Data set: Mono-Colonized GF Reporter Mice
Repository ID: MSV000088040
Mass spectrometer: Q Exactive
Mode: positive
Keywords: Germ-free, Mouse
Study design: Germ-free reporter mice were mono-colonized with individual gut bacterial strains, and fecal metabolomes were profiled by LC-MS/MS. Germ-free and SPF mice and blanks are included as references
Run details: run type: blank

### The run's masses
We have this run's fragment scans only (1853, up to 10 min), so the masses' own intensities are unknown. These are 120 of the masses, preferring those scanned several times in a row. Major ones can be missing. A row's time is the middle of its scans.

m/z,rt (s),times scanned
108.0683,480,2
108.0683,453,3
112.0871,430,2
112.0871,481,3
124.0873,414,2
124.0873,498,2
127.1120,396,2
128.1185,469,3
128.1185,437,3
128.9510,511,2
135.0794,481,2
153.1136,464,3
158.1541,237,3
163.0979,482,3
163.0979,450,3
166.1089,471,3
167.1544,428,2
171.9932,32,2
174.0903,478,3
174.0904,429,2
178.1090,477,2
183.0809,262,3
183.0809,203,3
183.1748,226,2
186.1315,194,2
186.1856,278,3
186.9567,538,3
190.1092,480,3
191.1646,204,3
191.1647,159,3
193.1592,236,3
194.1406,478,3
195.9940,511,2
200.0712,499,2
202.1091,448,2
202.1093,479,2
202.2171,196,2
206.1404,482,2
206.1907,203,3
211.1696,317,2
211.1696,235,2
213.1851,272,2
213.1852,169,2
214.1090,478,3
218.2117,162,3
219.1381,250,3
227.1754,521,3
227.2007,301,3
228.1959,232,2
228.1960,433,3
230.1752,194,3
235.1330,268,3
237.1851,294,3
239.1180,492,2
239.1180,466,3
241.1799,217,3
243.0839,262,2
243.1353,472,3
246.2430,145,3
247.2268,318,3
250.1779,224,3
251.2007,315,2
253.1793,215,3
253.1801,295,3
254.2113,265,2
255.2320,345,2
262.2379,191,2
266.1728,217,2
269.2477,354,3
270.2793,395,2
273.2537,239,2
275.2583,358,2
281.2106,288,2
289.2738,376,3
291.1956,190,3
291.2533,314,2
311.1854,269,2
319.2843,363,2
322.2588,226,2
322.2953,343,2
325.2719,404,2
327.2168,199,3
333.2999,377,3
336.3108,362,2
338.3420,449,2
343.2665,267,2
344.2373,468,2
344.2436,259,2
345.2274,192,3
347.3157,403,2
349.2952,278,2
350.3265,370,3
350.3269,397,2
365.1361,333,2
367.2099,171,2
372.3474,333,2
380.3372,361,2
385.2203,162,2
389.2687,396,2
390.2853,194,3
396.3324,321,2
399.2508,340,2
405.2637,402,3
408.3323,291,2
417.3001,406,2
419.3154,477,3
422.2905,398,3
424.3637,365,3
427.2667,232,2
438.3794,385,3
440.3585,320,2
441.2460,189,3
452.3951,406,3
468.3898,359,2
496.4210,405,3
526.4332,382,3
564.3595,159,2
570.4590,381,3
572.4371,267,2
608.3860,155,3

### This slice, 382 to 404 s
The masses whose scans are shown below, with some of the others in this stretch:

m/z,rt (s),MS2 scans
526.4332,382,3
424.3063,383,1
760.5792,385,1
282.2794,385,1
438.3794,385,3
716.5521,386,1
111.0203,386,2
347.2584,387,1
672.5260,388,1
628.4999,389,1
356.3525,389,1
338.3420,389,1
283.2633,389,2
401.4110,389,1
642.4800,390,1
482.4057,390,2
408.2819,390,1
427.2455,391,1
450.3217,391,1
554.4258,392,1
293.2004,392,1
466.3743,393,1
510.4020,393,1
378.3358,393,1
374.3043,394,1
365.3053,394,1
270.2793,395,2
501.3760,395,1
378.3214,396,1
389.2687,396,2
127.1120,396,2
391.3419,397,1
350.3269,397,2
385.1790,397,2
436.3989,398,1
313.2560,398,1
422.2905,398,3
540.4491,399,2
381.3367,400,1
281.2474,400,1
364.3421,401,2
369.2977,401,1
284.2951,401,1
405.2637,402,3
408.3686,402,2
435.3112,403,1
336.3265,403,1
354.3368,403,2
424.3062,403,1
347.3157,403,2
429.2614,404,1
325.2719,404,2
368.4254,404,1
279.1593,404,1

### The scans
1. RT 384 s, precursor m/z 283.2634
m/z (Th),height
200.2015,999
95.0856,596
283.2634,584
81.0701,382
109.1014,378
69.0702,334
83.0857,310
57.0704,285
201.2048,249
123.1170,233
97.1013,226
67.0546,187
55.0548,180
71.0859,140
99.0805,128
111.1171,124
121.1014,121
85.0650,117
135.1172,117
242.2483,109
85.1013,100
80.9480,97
Ion C18H35O2+, likely [M+H]+ of C18H34O2; structure open. (p = 0.79).
Assigned peaks:
m/z 55.0548 C4H7+
m/z 57.0704 C4H9+
m/z 67.0546 C5H7+
m/z 69.0702 C5H9+
m/z 71.0859 C5H11+
m/z 81.0701 C6H9+
m/z 83.0857 C6H11+
m/z 85.0650 C5H9O+
m/z 85.1013 C6H13+
m/z 95.0856 C7H11+
m/z 97.1013 C7H13+
m/z 99.0805 C6H11O+
m/z 109.1014 C8H13+
m/z 111.1171 C8H15+
m/z 123.1170 C9H15+
m/z 135.1172 C10H15+
m/z 283.2634 C18H35O2+ precursor

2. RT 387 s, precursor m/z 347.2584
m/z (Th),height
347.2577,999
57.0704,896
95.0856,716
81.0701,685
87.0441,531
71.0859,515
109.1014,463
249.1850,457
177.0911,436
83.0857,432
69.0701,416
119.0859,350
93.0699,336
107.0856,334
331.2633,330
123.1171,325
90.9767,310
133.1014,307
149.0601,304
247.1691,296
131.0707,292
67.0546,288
Composition C22H35O3+; not identified further. (p = 0.99).
Assigned peaks:
m/z 57.0704 C4H9+
m/z 67.0546 C5H7+
m/z 69.0701 C5H9+
m/z 71.0859 C5H11+
m/z 81.0701 C6H9+
m/z 83.0857 C6H11+
m/z 87.0441 C4H7O2+
m/z 93.0699 C7H9+
m/z 95.0856 C7H11+
m/z 107.0856 C8H11+
m/z 109.1014 C8H13+
m/z 119.0859 C9H11+
m/z 123.1171 C9H15+
m/z 131.0707 C6H11O3+
m/z 133.1014 C10H13+
m/z 149.0601 C9H9O2+
m/z 177.0911 C11H13O2+
m/z 247.1691 C16H23O2+
m/z 249.1850 C16H25O2+ (loss of C6H10O)
m/z 347.2577 C22H35O3+ precursor

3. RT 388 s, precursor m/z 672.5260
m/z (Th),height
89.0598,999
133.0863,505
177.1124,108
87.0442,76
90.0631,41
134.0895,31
Ion C34H74NO11+, likely [M+NH4]+ of C34H70O11; structure open. (p = 0.92). Likely class: Organooxygen compounds.
Assigned peaks:
m/z 87.0442 C4H7O2+
m/z 89.0598 C4H9O2+
m/z 133.0863 C6H13O3+
m/z 177.1124 C8H17O4+
Structure candidates for C34H70O11 [M+NH4]+, most likely first:
CCCCCCCCCCCCCCOCCOCCOCCOCCOCCOCCOCCOCCOCCOCCO 0.28
CCCCCCCCCCCCC(C)OCCOCCOCCOCCOCCOCCOCCOCCOCCOCCO (in silico) 0.05
not listed 0.67

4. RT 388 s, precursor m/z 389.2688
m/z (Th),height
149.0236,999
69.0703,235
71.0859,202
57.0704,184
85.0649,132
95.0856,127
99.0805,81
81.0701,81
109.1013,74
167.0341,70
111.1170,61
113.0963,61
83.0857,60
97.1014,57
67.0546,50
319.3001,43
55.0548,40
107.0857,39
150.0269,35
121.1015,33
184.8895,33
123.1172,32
Composition C24H37O4+; not identified further. (p = 1.00). Likely class: Benzene and substituted derivatives.
Assigned peaks:
m/z 55.0548 C4H7+
m/z 57.0704 C4H9+
m/z 67.0546 C5H7+
m/z 69.0703 C5H9+
m/z 71.0859 C5H11+
m/z 81.0701 C6H9+
m/z 83.0857 C6H11+
m/z 85.0649 C5H9O+
m/z 95.0856 C7H11+
m/z 97.1014 C7H13+
m/z 99.0805 C6H11O+
m/z 109.1013 C8H13+
m/z 111.1170 C8H15+
m/z 113.0963 C7H13O+
m/z 149.0236 C8H5O3+
m/z 167.0341 C8H7O4+

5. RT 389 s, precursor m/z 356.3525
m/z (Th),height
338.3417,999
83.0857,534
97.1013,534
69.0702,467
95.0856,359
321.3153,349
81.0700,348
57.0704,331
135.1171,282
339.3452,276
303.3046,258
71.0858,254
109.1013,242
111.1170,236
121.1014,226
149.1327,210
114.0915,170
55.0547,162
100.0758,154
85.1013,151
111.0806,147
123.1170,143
Ion C22H46NO2+, likely [M+H]+ of C22H45NO2; structure open. (p = 0.93). Likely class: Fatty Acyls.
Assigned peaks:
m/z 55.0547 C4H7+
m/z 57.0704 C4H9+
m/z 69.0702 C5H9+
m/z 71.0858 C5H11+
m/z 81.0700 C6H9+
m/z 83.0857 C6H11+
m/z 85.1013 C6H13+
m/z 95.0856 C7H11+
m/z 97.1013 C7H13+
m/z 100.0758 C5H10NO+
m/z 109.1013 C8H13+
m/z 111.0806 C7H11O+
m/z 111.1170 C8H15+
m/z 114.0915 C6H12NO+
m/z 123.1170 C9H15+
m/z 135.1171 C10H15+
m/z 149.1327 C11H17+
m/z 303.3046 C22H39+ (loss of 2 H2O + NH3)
m/z 321.3153 C22H41O+ (loss of H2O + NH3)
m/z 338.3417 C22H44NO+ (loss of H2O)

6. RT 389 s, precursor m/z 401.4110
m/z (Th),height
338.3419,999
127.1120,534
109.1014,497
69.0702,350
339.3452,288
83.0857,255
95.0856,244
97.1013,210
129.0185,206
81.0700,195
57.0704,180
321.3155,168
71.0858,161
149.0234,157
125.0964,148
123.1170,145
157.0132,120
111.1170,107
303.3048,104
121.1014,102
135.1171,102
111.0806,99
Ranked ion formulas (unconfirmed): C24H53N2O2+, score 0.10. Fragments with one fitting formula: 135.1171 C10H15+, 129.0185 C5H5O4+, 127.1120 C8H15O+, 125.0964 C8H13O+, 123.1170 C9H15+, 111.1170 C8H15+, 111.0806 C7H11O+, 109.1014 C8H13+, 97.1013 C7H13+, 95.0856 C7H11+, 83.0857 C6H11+, 81.0700 C6H9+, 71.0858 C5H11+, 69.0702 C5H9+, 57.0704 C4H9+.

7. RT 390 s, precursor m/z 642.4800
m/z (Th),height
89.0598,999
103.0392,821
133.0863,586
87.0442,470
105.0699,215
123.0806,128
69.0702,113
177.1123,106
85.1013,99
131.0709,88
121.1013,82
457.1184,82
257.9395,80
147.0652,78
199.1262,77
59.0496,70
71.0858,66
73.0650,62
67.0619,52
[M+NH4]+ of C32H64O11; a weak lead is CCCCCCCCCCCCCCOCCOCCOCCOCCOCCOCCOCCOCCOCC(=O)O or something close to it. (p = 0.50). Likely class: Carboxylic acids and derivatives.
Assigned peaks:
m/z 59.0496 C3H7O+
m/z 69.0702 C5H9+
m/z 71.0858 C5H11+
m/z 73.0650 C4H9O+
m/z 85.1013 C6H13+
m/z 87.0442 C4H7O2+
m/z 89.0598 C4H9O2+
m/z 103.0392 C4H7O3+
m/z 105.0699 C8H9+
m/z 123.0806 C8H11O+
m/z 131.0709 C6H11O3+
m/z 133.0863 C6H13O3+
m/z 147.0652 C6H11O4+
m/z 177.1123 C8H17O4+

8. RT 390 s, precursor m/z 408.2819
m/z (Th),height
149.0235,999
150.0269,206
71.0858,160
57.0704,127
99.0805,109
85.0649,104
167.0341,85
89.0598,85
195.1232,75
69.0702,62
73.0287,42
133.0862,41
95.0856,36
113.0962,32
Fragments with one fitting formula: 99.0805 C6H11O+, 89.0598 C4H9O2+, 85.0649 C5H9O+, 71.0858 C5H11+, 69.0702 C5H9+, 57.0704 C4H9+.

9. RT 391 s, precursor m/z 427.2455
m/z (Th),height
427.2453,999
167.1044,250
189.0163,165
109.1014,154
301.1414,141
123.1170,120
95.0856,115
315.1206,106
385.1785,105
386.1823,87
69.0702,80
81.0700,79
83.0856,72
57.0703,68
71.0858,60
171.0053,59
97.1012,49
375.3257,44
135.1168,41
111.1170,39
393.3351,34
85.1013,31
Ion C24H36NaO5+, likely [M+Na]+ of C24H36O5; structure open. (p = 0.90).
Assigned peaks:
m/z 57.0703 C4H9+
m/z 69.0702 C5H9+
m/z 71.0858 C5H11+
m/z 81.0700 C6H9+
m/z 83.0856 C6H11+
m/z 85.1013 C6H13+
m/z 95.0856 C7H11+
m/z 97.1012 C7H13+
m/z 109.1014 C8H13+
m/z 111.1170 C8H15+
m/z 123.1170 C9H15+
m/z 135.1168 C10H15+
m/z 167.1044 C8H16NaO2+
m/z 189.0163 C8H6NaO4+
m/z 301.1414 C16H22NaO4+
m/z 315.1206 C16H20NaO5+
m/z 427.2453 C24H36NaO5+ precursor

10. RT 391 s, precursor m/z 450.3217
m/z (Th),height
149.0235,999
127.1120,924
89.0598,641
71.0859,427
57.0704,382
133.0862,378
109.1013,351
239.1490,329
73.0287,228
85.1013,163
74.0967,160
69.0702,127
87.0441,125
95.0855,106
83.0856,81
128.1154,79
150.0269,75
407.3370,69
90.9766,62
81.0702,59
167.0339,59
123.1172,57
Composition C26H44NO5+; not identified further. (p = 0.95). Likely class: Benzene and substituted derivatives.
Assigned peaks:
m/z 57.0704 C4H9+
m/z 69.0702 C5H9+
m/z 71.0859 C5H11+
m/z 73.0287 C3H5O2+
m/z 81.0702 C6H9+
m/z 83.0856 C6H11+
m/z 85.1013 C6H13+
m/z 87.0441 C4H7O2+
m/z 95.0855 C7H11+
m/z 109.1013 C8H13+
m/z 123.1172 C9H15+
m/z 127.1120 C8H15O+
m/z 149.0235 C8H5O3+
m/z 167.0339 C8H7O4+

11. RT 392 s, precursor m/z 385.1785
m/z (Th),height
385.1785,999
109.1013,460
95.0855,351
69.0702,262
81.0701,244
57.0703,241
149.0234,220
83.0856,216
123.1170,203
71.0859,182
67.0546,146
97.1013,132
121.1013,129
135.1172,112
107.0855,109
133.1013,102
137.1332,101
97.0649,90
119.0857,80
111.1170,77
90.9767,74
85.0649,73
Ion formula probably C21H30KO4+. (p = 0.74).
Assigned peaks:
m/z 57.0703 C4H9+
m/z 67.0546 C5H7+
m/z 69.0702 C5H9+
m/z 71.0859 C5H11+
m/z 81.0701 C6H9+
m/z 83.0856 C6H11+
m/z 85.0649 C5H9O+
m/z 95.0855 C7H11+
m/z 97.0649 C6H9O+
m/z 97.1013 C7H13+
m/z 107.0855 C8H11+
m/z 109.1013 C8H13+
m/z 111.1170 C8H15+
m/z 119.0857 C9H11+
m/z 123.1170 C9H15+
m/z 133.1013 C10H13+
m/z 135.1172 C10H15+
m/z 137.1332 C10H17+
m/z 149.0234 C8H5O3+
m/z 385.1785 C21H30KO4+ precursor

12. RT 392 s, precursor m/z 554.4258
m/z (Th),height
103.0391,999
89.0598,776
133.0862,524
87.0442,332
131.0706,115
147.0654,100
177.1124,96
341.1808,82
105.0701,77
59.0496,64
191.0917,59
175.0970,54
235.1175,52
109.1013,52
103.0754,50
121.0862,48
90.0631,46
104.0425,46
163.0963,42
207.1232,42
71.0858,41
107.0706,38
Ion C28H60NO9+, likely [M+NH4]+ of C28H56O9; structure open. (p = 0.96).
Assigned peaks:
m/z 59.0496 C3H7O+
m/z 71.0858 C5H11+
m/z 87.0442 C4H7O2+
m/z 89.0598 C4H9O2+
m/z 103.0391 C4H7O3+
m/z 103.0754 C5H11O2+
m/z 105.0701 C8H9+
m/z 109.1013 C8H13+
m/z 131.0706 C6H11O3+
m/z 133.0862 C6H13O3+
m/z 147.0654 C6H11O4+
m/z 163.0963 C7H15O4+
m/z 175.0970 C8H15O4+
m/z 177.1124 C8H17O4+
m/z 191.0917 C8H15O5+
m/z 207.1232 C9H19O5+
m/z 235.1175 C10H19O6+
m/z 341.1808 C14H29O9+
Structure candidates for C28H56O9 [M+NH4]+, most likely first:
CCCCCCCCCCOCCOCCOCCOCCOCCOCCOCC(=O)OC(C)(C)C 0.13
CCCCCCCCCCCCCCOCCOCCOCCOCCOCCOCCOCC(=O)O 0.06
CCCCCCCCCCCCCCOC(=O)COCCOCCOCCOCCOCCOCCO (in silico) 0.05
CCCCCCCCCCCCOCCOCCOCCOCCOCCOCCOCC(=O)OCC (in silico) 0.04
not listed 0.72

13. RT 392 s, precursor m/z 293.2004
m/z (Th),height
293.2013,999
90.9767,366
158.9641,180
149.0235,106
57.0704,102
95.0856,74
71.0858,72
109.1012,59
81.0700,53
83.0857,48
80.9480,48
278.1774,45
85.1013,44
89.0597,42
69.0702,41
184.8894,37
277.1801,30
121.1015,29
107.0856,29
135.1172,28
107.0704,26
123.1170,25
Fragments with one fitting formula: 135.1172 C10H15+, 123.1170 C9H15+, 109.1012 C8H13+, 107.0856 C8H11+, 95.0856 C7H11+, 89.0597 C4H9O2+, 85.1013 C6H13+, 83.0857 C6H11+, 81.0700 C6H9+, 71.0858 C5H11+, 69.0702 C5H9+, 57.0704 C4H9+.

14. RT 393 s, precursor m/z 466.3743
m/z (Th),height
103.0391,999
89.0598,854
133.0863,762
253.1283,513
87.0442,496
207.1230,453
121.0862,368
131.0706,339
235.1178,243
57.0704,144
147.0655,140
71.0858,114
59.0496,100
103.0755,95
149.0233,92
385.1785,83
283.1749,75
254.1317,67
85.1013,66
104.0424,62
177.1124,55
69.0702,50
Ion C24H52NO7+, likely [M+NH4]+ of C24H48O7; structure open. (p = 0.82).
Assigned peaks:
m/z 57.0704 C4H9+
m/z 59.0496 C3H7O+
m/z 69.0702 C5H9+
m/z 71.0858 C5H11+
m/z 85.1013 C6H13+
m/z 87.0442 C4H7O2+
m/z 103.0391 C4H7O3+
m/z 103.0755 C5H11O2+
m/z 131.0706 C6H11O3+
m/z 147.0655 C6H11O4+
m/z 207.1230 C9H19O5+
m/z 235.1178 C10H19O6+
m/z 253.1283 C10H21O7+
m/z 283.1749 C12H27O7+

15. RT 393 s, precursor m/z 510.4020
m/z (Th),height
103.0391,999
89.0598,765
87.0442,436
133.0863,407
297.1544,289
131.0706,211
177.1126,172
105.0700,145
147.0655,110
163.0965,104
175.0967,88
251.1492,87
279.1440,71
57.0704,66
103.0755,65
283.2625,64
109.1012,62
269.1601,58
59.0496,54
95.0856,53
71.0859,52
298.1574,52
Ranked ion formulas (unconfirmed): C26H56NO8+, score 0.08. Fragments with one fitting formula: 147.0655 C6H11O4+, 133.0863 C6H13O3+, 131.0706 C6H11O3+, 109.1012 C8H13+, 105.0700 C8H9+, 103.0755 C5H11O2+, 103.0391 C4H7O3+, 95.0856 C7H11+, 89.0598 C4H9O2+, 87.0442 C4H7O2+, 71.0859 C5H11+, 59.0496 C3H7O+, 57.0704 C4H9+.

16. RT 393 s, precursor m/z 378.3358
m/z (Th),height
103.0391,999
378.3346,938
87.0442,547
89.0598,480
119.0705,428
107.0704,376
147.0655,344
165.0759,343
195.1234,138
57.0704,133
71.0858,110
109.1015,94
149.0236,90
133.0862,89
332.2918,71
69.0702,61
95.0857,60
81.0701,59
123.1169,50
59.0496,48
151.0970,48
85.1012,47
Comes out with scan 5, and the two masses fit one molecule, C22H45NO2, as [M+H]+ there and [M+Na]+ here. Without that clue: Fragments with one fitting formula: 165.0759 C6H13O5+, 147.0655 C6H11O4+, 133.0862 C6H13O3+, 119.0705 C5H11O3+, 109.1015 C8H13+, 107.0704 C4H11O3+, 103.0391 C4H7O3+, 95.0857 C7H11+, 89.0598 C4H9O2+, 87.0442 C4H7O2+, 81.0701 C6H9+, 71.0858 C5H11+, 69.0702 C5H9+, 57.0704 C4H9+.

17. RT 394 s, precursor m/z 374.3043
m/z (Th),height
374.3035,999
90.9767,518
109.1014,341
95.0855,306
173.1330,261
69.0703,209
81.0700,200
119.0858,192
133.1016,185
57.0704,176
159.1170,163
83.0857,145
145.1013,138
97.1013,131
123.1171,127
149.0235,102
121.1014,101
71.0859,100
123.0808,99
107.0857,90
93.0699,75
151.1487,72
Fragments with one fitting formula: 173.1330 C13H17+, 159.1170 C12H15+, 151.1487 C11H19+, 145.1013 C11H13+, 133.1016 C10H13+, 123.1171 C9H15+, 123.0808 C8H11O+, 119.0858 C9H11+, 109.1014 C8H13+, 107.0857 C8H11+, 97.1013 C7H13+, 95.0855 C7H11+, 93.0699 C7H9+, 83.0857 C6H11+, 81.0700 C6H9+, 71.0859 C5H11+, 69.0703 C5H9+, 57.0704 C4H9+.

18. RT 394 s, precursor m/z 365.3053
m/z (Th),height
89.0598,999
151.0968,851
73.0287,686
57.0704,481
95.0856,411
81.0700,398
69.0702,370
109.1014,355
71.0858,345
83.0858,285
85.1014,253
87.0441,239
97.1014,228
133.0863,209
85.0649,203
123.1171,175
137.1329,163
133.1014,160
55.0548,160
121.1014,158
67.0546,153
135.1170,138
Composition C23H41O3+; not identified further. (p = 0.99).
Assigned peaks:
m/z 55.0548 C4H7+
m/z 57.0704 C4H9+
m/z 67.0546 C5H7+
m/z 69.0702 C5H9+
m/z 71.0858 C5H11+
m/z 73.0287 C3H5O2+
m/z 81.0700 C6H9+
m/z 83.0858 C6H11+
m/z 85.0649 C5H9O+
m/z 85.1014 C6H13+
m/z 87.0441 C4H7O2+
m/z 95.0856 C7H11+
m/z 97.1014 C7H13+
m/z 109.1014 C8H13+
m/z 123.1171 C9H15+
m/z 133.1014 C10H13+
m/z 135.1170 C10H15+
m/z 137.1329 C10H17+

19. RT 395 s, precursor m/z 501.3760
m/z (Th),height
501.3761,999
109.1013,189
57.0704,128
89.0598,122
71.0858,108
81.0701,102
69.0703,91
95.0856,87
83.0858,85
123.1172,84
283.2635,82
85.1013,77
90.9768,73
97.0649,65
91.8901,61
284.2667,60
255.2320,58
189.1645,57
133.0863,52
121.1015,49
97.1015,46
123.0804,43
Ion C26H54NaO7+, likely [M+Na]+ of C26H54O7; structure open. Another ion of the same compound would help confirm this. (p = 0.84).
Assigned peaks:
m/z 57.0704 C4H9+
m/z 69.0703 C5H9+
m/z 71.0858 C5H11+
m/z 81.0701 C6H9+
m/z 83.0858 C6H11+
m/z 85.1013 C6H13+
m/z 95.0856 C7H11+
m/z 97.0649 C6H9O+
m/z 97.1015 C7H13+
m/z 109.1013 C8H13+
m/z 123.0804 C8H11O+
m/z 123.1172 C9H15+
m/z 189.1645 C14H21+
m/z 255.2320 C16H31O2+
m/z 283.2635 C18H35O2+
m/z 501.3761 C26H54NaO7+ precursor

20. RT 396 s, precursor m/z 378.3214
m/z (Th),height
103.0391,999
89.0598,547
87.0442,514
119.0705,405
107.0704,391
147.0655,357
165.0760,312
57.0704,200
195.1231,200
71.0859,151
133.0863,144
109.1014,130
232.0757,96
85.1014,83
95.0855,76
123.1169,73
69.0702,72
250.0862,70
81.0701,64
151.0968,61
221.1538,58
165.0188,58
Ion formula probably C20H44NO5+. This spectrum alone may not be enough to confirm it. (p = 0.51).
Assigned peaks:
m/z 57.0704 C4H9+
m/z 69.0702 C5H9+
m/z 71.0859 C5H11+
m/z 81.0701 C6H9+
m/z 85.1014 C6H13+
m/z 87.0442 C4H7O2+
m/z 95.0855 C7H11+
m/z 103.0391 C4H7O3+
m/z 107.0704 C4H11O3+
m/z 109.1014 C8H13+
m/z 119.0705 C5H11O3+
m/z 123.1169 C9H15+
m/z 147.0655 C6H11O4+
m/z 151.0968 C6H15O4+
m/z 165.0760 C6H13O5+
m/z 195.1231 C8H19O5+

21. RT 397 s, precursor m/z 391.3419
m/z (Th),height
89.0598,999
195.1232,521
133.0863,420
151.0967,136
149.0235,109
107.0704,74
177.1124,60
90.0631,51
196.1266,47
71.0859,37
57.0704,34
Likely 2-[2-[2-(2-tetradecoxyethoxy)ethoxy]ethoxy]ethanol, CCCCCCCCCCCCCCOCCOCCOCCOCCO or a close isomer (C22H46O5, [M+H]+). (p = 0.72). Likely class: Organooxygen compounds.
Assigned peaks:
m/z 107.0704 C4H11O3+
m/z 151.0967 C6H15O4+
m/z 195.1232 C8H19O5+

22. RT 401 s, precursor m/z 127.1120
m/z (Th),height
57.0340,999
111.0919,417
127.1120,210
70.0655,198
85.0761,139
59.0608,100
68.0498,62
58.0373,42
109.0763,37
Fragments with one fitting formula: 111.0919 C6H11N2+, 85.0761 C4H9N2+, 70.0655 C4H8N+, 68.0498 C4H6N+, 59.0608 C2H7N2+, 57.0340 C3H5O+.

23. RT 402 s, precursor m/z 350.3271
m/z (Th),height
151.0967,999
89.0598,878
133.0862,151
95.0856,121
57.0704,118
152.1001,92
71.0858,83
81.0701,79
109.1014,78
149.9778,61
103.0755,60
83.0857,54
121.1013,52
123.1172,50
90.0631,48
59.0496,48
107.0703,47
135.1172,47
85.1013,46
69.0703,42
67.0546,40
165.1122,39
[M+NH4]+ of C19H40O4; a weak lead is 2-[2-(2-tridecoxyethoxy)ethoxy]ethanol, CCCCCCCCCCCCCOCCOCCOCCO or something close to it. (p = 0.51).
Assigned peaks:
m/z 57.0704 C4H9+
m/z 59.0496 C3H7O+
m/z 67.0546 C5H7+
m/z 69.0703 C5H9+
m/z 71.0858 C5H11+
m/z 81.0701 C6H9+
m/z 83.0857 C6H11+
m/z 85.1013 C6H13+
m/z 95.0856 C7H11+
m/z 103.0755 C5H11O2+
m/z 107.0703 C4H11O3+
m/z 109.1014 C8H13+
m/z 123.1172 C9H15+
m/z 135.1172 C10H15+
m/z 151.0967 C6H15O4+
Structure candidates for C19H40O4 [M+NH4]+, most likely first:
2-[2-(2-tridecoxyethoxy)ethoxy]ethanol, CCCCCCCCCCCCCOCCOCCOCCO 0.38
2-[2-(2-tridecan-2-yloxyethoxy)ethoxy]ethanol, CCCCCCCCCCCC(C)OCCOCCOCCO 0.05
2-[2-[2-(11-methyldodecoxy)ethoxy]ethoxy]ethanol, CC(C)CCCCCCCCCCOCCOCCOCCO 0.04
not listed 0.53

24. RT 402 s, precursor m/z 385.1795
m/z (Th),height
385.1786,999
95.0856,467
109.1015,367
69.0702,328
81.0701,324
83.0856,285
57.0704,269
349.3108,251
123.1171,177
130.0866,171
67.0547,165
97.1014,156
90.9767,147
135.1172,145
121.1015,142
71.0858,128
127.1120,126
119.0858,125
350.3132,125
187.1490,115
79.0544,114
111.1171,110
Ion formula probably C21H30KO4+. (p = 0.74).
Assigned peaks:
m/z 57.0704 C4H9+
m/z 67.0547 C5H7+
m/z 69.0702 C5H9+
m/z 71.0858 C5H11+
m/z 79.0544 C6H7+
m/z 81.0701 C6H9+
m/z 83.0856 C6H11+
m/z 95.0856 C7H11+
m/z 97.1014 C7H13+
m/z 109.1015 C8H13+
m/z 111.1171 C8H15+
m/z 119.0858 C9H11+
m/z 123.1171 C9H15+
m/z 127.1120 C8H15O+
m/z 135.1172 C10H15+
m/z 187.1490 C14H19+
m/z 385.1786 C21H30KO4+ precursor

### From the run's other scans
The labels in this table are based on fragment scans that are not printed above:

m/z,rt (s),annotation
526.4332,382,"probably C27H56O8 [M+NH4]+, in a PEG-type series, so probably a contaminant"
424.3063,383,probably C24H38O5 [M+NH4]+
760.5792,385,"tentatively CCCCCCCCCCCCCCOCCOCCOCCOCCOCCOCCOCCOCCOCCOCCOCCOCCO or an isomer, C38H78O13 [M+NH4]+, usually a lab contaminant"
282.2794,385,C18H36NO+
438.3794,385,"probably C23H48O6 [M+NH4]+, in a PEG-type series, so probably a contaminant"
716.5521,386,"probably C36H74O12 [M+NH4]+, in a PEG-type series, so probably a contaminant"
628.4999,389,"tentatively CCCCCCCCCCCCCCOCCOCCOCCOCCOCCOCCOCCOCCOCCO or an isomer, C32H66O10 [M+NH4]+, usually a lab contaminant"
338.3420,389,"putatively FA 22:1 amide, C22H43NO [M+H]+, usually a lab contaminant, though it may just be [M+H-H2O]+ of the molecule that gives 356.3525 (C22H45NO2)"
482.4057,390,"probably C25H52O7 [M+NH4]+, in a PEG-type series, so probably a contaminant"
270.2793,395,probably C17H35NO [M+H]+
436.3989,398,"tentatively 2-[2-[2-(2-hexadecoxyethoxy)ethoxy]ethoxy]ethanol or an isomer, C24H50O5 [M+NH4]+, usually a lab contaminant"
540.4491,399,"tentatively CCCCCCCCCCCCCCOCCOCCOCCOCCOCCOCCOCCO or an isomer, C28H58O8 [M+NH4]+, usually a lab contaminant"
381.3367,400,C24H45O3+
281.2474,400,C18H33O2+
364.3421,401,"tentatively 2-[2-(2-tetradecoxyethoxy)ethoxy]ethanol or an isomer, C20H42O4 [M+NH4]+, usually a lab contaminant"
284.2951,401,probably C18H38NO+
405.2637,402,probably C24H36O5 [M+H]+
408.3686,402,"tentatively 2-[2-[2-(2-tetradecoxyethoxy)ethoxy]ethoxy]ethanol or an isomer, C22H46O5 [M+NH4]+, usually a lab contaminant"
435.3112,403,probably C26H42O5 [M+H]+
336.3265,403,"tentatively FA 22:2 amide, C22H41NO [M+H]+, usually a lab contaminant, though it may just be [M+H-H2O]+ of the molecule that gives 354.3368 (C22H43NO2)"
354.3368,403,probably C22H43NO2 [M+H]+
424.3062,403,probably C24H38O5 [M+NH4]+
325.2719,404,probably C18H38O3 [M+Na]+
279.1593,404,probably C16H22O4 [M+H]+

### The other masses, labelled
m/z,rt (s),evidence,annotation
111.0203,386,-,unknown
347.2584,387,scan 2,C22H35O3+
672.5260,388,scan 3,"probably C34H70O11 [M+NH4]+, in a PEG-type series, so probably a contaminant"
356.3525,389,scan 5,probably C22H45NO2 [M+H]+
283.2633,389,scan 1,probably C18H34O2 [M+H]+
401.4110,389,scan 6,unknown
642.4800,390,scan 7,"tentatively CCCCCCCCCCCCCCOCCOCCOCCOCCOCCOCCOCCOCCOCC(=O)O or an isomer, C32H64O11 [M+NH4]+, usually a lab contaminant"
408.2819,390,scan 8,unknown
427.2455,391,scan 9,probably C24H36O5 [M+Na]+
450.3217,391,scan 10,C26H44NO5+
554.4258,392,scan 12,probably C28H56O9 [M+NH4]+
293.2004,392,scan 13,unknown
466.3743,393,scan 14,probably C24H48O7 [M+NH4]+
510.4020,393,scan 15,unknown
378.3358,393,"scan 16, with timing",probably [M+Na]+ of the molecule that gives 356.3525 (C22H45NO2)
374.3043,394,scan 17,unknown
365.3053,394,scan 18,C23H41O3+
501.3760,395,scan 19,probably C26H54O7 [M+Na]+
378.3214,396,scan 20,tentatively C20H44NO5+
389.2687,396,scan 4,C24H37O4+
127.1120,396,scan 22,unknown
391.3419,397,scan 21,"likely 2-[2-[2-(2-tetradecoxyethoxy)ethoxy]ethoxy]ethanol or an isomer, C22H46O5 [M+H]+, usually a lab contaminant"
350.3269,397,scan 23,"tentatively 2-[2-(2-tridecoxyethoxy)ethoxy]ethanol or an isomer, C19H40O4 [M+NH4]+, usually a lab contaminant"
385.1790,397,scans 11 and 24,tentatively C21H30KO4+
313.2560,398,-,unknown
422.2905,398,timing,probably [M+NH4]+ of the molecule that gives 405.2637 (C24H36O5)
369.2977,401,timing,"probably [M+Na]+ of the molecule that gives 364.3421 (tentatively 2-[2-(2-tetradecoxyethoxy)ethoxy]ethanol or an isomer), usually a lab contaminant"
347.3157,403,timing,"probably [M+H]+ of the molecule that gives 364.3421 (tentatively 2-[2-(2-tetradecoxyethoxy)ethoxy]ethanol or an isomer), usually a lab contaminant"
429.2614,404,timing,probably [M+Na]+ of the molecule that gives 424.3062 (C24H38O5)
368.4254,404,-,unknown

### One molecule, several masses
- At 389 s, 2 masses probably come from one molecule, C22H45NO2: 356.3525 [M+H]+ and 378.3358 [M+Na]+.
- At 401 s, 3 masses probably come from one molecule, tentatively 2-[2-(2-tetradecoxyethoxy)ethoxy]ethanol or an isomer (C20H42O4), usually a lab contaminant: 364.3421 [M+NH4]+, 347.3157 [M+H]+ and 369.2977 [M+Na]+.
- At 402 s, 2 masses probably come from one molecule, C24H36O5: 405.2637 [M+H]+ and 422.2905 [M+NH4]+.
- At 403 s, 2 masses probably come from one molecule, C24H38O5: 424.3062 [M+NH4]+ and 429.2614 [M+Na]+.